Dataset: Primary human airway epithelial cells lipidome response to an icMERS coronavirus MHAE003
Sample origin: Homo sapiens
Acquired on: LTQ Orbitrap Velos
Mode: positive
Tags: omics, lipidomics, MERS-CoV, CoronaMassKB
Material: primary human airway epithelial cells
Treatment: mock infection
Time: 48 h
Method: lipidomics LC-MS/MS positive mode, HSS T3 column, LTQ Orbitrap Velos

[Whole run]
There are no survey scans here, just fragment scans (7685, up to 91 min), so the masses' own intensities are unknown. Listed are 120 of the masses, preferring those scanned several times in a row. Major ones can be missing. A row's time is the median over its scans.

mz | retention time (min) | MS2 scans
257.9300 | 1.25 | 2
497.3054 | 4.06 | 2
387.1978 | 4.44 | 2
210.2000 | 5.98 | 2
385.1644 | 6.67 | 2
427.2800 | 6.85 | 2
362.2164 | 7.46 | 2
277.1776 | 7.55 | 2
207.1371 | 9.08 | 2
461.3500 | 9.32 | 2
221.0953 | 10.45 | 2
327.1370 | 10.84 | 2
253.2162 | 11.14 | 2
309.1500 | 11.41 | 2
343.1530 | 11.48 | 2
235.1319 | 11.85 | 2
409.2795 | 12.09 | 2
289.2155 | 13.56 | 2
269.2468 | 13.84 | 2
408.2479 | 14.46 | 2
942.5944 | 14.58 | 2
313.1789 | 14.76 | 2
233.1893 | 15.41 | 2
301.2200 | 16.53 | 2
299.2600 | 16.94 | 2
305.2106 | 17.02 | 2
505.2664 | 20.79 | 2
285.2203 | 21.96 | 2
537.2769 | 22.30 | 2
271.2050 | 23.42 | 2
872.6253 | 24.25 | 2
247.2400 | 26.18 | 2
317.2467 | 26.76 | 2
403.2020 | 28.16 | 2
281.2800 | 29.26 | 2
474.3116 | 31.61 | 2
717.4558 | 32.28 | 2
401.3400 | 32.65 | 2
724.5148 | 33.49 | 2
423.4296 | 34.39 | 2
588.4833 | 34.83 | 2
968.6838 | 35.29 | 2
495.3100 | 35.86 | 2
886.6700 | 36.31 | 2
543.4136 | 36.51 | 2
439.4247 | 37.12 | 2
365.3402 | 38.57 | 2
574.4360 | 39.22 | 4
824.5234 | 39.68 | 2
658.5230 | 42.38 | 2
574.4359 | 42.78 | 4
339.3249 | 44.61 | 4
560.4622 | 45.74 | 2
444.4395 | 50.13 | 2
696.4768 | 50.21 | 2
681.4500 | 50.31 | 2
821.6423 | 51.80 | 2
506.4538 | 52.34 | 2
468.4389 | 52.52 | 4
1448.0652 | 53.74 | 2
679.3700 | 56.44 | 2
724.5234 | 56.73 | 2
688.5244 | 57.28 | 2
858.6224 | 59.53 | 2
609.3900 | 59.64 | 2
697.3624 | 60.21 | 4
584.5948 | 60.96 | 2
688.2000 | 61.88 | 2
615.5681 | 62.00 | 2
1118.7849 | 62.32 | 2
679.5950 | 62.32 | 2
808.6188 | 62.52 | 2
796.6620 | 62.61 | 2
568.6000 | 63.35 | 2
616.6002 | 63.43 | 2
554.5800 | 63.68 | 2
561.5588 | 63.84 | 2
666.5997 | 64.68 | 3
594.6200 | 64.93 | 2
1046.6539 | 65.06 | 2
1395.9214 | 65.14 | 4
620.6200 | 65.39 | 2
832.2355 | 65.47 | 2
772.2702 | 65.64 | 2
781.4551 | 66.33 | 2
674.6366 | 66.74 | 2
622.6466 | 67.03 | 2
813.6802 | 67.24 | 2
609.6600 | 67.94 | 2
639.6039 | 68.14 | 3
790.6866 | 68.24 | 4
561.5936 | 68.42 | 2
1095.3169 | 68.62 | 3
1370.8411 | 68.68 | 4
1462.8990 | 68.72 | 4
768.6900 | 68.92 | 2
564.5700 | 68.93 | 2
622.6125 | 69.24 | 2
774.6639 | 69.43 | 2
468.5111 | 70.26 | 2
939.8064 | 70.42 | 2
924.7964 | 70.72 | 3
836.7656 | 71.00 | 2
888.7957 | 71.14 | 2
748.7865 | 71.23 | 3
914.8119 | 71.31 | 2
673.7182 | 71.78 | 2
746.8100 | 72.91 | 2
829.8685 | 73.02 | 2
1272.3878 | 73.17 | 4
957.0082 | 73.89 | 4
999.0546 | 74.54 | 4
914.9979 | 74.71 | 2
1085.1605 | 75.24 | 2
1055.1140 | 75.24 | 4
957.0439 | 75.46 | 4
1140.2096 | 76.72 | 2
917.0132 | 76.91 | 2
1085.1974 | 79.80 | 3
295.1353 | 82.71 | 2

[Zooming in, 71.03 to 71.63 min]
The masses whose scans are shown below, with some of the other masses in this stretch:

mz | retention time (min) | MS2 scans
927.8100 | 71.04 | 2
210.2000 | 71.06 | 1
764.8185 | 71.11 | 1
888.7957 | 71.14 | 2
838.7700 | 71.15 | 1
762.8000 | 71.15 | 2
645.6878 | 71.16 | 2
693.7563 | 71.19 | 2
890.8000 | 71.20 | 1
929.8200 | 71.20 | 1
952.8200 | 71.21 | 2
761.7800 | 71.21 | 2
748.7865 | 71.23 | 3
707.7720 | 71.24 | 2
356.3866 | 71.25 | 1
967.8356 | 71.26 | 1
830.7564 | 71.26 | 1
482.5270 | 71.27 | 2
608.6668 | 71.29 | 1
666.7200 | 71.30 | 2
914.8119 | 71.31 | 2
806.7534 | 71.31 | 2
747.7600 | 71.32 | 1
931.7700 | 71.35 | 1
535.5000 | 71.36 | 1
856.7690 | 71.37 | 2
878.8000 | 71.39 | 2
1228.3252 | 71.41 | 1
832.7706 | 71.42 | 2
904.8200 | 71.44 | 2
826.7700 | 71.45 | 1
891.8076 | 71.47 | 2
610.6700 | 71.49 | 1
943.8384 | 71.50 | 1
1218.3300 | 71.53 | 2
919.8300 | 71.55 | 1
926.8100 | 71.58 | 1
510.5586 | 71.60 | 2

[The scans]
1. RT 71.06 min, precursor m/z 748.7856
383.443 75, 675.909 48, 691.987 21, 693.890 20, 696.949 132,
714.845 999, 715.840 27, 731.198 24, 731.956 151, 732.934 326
Ion formula probably C50H102NO2+. A better scan would help confirm this. Some main peaks are unassigned, so the spectrum may be mixed.

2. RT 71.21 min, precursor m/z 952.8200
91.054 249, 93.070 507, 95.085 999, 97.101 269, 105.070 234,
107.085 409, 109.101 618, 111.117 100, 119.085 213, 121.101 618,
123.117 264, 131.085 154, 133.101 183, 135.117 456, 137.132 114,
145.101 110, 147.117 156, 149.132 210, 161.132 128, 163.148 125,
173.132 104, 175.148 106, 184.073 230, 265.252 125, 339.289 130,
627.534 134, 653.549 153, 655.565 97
Likely formula C61H106O6 ([M+NH4]+, ion C61H110NO6+). Likely class: Glycerolipids.
Peak formulas, by exact mass:
m/z 91.054 C7H7+
m/z 93.070 C7H9+
m/z 95.085 C7H11+
m/z 97.101 C7H13+
m/z 105.070 C8H9+
m/z 107.085 C8H11+
m/z 109.101 C8H13+
m/z 111.117 C8H15+
m/z 119.085 C9H11+
m/z 121.101 C9H13+
m/z 123.117 C9H15+
m/z 131.085 C10H11+
m/z 133.101 C10H13+
m/z 135.117 C10H15+
m/z 137.132 C10H17+
m/z 145.101 C11H13+
m/z 147.117 C11H15+
m/z 149.132 C11H17+
m/z 161.132 C12H17+
m/z 163.148 C12H19+
m/z 173.132 C13H17+
m/z 175.148 C13H19+
m/z 265.252 C18H33O+
m/z 339.289 C21H39O3+
m/z 627.534 C41H71O4+
m/z 653.549 C43H73O4+
m/z 655.565 C43H75O4+

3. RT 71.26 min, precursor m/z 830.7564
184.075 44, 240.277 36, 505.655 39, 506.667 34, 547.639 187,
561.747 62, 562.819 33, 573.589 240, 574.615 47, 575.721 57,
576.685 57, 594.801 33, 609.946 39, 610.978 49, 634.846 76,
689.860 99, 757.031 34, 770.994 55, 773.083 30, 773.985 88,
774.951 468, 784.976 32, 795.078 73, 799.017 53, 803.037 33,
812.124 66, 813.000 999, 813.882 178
Ion formula probably C53H100NO5+.

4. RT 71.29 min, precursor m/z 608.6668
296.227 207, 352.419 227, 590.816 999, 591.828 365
Likely inorganic or metal-containing ion. A better scan would help confirm this.

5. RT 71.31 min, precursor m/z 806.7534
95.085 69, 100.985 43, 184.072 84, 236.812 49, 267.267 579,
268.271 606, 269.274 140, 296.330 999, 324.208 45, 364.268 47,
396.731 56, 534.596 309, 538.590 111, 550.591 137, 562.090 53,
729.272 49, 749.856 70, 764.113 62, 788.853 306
Ion formula probably C51H100NO5+. A better scan would help confirm this.
Peak formulas, by exact mass:
m/z 95.085 C7H11+
m/z 267.267 C18H35O+
m/z 296.330 C20H42N+
m/z 534.596 C37H76N+
m/z 538.590 C36H76NO+
m/z 550.591 C37H76NO+

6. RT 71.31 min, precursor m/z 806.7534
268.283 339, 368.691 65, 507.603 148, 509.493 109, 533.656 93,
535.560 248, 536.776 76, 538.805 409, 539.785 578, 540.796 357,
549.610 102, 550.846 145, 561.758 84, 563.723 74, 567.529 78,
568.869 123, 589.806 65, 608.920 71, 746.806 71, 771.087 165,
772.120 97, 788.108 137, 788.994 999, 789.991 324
Ion formula probably C51H100NO5+. A better scan would help confirm this.

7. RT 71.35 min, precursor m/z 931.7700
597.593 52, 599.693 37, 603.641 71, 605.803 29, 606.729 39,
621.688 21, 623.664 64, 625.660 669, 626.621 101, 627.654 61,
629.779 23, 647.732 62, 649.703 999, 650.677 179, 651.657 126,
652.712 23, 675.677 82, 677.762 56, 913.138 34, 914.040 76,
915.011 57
Composition C59H104NaO6+; not identified further. A better scan would help confirm this.

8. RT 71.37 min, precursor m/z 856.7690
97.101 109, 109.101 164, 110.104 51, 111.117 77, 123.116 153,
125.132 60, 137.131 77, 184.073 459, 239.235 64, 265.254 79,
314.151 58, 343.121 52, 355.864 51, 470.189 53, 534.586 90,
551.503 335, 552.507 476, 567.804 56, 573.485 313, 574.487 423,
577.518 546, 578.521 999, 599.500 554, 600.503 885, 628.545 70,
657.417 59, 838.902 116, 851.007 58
By mass alone: 125.132 C9H17+, 123.116 C9H15+, 111.117 C8H15+, 109.101 C8H13+, 97.101 C7H13+.

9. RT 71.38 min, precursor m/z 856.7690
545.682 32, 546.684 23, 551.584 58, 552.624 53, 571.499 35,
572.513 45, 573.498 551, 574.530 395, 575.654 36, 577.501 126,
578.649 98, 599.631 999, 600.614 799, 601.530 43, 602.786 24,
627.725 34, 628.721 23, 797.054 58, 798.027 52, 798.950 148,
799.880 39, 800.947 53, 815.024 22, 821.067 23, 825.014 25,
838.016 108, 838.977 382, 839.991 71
Ion formula probably C55H102NO5+. A better scan would help confirm this.

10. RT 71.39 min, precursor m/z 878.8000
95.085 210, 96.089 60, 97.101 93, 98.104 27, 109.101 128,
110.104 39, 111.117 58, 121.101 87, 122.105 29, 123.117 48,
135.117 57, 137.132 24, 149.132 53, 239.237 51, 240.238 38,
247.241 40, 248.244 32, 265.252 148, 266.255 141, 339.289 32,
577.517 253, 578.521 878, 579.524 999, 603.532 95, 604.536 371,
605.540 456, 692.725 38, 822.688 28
Ion formula probably C55H106NO6+. The selected precursor is its M+2 isotope peak.

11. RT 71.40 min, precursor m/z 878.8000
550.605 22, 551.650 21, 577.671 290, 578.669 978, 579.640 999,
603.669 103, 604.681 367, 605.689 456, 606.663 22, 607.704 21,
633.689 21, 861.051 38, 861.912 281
Ion formula probably C55H106NO6+. The selected precursor is its M+2 isotope peak.

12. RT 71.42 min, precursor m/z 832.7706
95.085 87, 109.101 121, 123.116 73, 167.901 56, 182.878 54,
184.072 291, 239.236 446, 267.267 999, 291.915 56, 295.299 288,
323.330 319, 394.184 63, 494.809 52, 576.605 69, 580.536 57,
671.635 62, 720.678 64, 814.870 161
By mass alone: 123.116 C9H15+, 109.101 C8H13+, 95.085 C7H11+.

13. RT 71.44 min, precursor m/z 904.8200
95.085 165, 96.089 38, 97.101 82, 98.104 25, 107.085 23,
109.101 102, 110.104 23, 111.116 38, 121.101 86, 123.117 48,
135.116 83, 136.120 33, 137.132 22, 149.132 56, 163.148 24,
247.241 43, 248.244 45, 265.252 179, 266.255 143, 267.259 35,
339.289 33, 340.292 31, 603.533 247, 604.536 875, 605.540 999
Ion formula probably C57H108NO6+. The selected precursor is its M+2 isotope peak.

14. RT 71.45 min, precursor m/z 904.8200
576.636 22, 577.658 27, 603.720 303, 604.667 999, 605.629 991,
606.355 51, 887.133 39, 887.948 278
Ion formula probably C57H108NO6+. The selected precursor is its M+2 isotope peak.

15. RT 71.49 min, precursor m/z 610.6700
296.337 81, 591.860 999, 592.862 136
Likely inorganic or metal-containing ion. A better scan would help confirm this.

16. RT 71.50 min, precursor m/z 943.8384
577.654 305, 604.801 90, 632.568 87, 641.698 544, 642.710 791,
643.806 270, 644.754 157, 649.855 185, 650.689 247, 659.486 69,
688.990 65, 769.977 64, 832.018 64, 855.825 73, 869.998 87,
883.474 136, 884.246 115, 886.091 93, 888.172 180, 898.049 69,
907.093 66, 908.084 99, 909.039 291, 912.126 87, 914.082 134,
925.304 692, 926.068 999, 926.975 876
Ion formula probably C59H111N2O6+. This ion alone may not settle the call.

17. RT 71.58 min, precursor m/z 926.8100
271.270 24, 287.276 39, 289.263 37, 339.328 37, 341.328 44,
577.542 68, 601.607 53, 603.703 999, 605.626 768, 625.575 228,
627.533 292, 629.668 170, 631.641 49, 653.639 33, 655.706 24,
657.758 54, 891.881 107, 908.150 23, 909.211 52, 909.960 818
Ion formula probably C59H108NO6+.

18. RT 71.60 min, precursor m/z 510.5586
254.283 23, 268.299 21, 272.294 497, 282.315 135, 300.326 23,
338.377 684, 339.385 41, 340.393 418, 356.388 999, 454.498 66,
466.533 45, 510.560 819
Likely formula C34H72NO ([M]+, ion C34H72NO+).
Chance of each structure for C34H72NO [M]+:
CCCCCCCCCCCCCCCCC[N+](CCO)(CCCC)CCCCCCCCCCC (in silico): 14%
other: 86%
Peak formulas, by exact mass:
m/z 272.294 C17H38NO+
m/z 282.315 C19H40N+
m/z 338.377 C23H48N+ (C11H24O lost)
m/z 340.393 C23H50N+ (C11H22O lost)
m/z 356.388 C23H50NO+ (C11H22 lost)
m/z 454.498 C30H64NO+ (C4H8 lost)
m/z 466.533 C32H68N+ (C2H4O lost)
m/z 510.560 precursor

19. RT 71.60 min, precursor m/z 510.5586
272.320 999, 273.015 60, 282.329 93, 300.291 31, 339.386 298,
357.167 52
Ion formula probably C34H72NO+. Some main peaks are unassigned, so the spectrum may be mixed.

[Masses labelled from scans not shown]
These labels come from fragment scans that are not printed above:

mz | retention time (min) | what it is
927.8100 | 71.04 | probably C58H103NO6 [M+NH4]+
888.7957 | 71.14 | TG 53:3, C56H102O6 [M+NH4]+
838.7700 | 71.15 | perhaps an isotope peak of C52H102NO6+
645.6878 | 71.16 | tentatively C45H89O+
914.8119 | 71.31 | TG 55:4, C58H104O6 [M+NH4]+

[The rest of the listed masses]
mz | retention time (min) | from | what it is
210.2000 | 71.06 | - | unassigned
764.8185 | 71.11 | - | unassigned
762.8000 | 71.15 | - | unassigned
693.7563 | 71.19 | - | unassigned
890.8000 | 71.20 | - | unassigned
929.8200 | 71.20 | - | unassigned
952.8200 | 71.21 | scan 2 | probably C61H106O6 [M+NH4]+
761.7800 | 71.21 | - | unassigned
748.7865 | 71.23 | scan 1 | tentatively C50H102NO2+ (the spectrum may be mixed)
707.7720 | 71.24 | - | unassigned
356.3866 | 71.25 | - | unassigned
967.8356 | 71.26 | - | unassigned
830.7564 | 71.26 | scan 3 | tentatively C53H100NO5+
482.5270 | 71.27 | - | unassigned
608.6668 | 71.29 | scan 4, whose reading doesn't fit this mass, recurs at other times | unassigned (perhaps background, or a peak's tail)
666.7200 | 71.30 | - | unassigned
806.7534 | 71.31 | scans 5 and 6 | tentatively C51H100NO5+
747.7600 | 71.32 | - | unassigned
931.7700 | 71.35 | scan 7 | probably C59H104NaO6+
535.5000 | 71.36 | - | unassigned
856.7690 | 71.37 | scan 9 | tentatively C55H102NO5+
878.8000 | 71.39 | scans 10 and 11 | perhaps an isotope peak of C55H106NO6+
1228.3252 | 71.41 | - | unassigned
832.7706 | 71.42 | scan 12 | unassigned
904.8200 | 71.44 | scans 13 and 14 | perhaps an isotope peak of C57H108NO6+
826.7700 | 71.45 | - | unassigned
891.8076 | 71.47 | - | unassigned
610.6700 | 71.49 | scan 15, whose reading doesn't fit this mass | unassigned
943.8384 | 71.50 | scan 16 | tentatively C59H111N2O6+
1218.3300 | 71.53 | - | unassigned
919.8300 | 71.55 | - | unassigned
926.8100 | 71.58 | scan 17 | tentatively C59H108NO6+
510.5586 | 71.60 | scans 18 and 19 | probably C34H72NO [M]+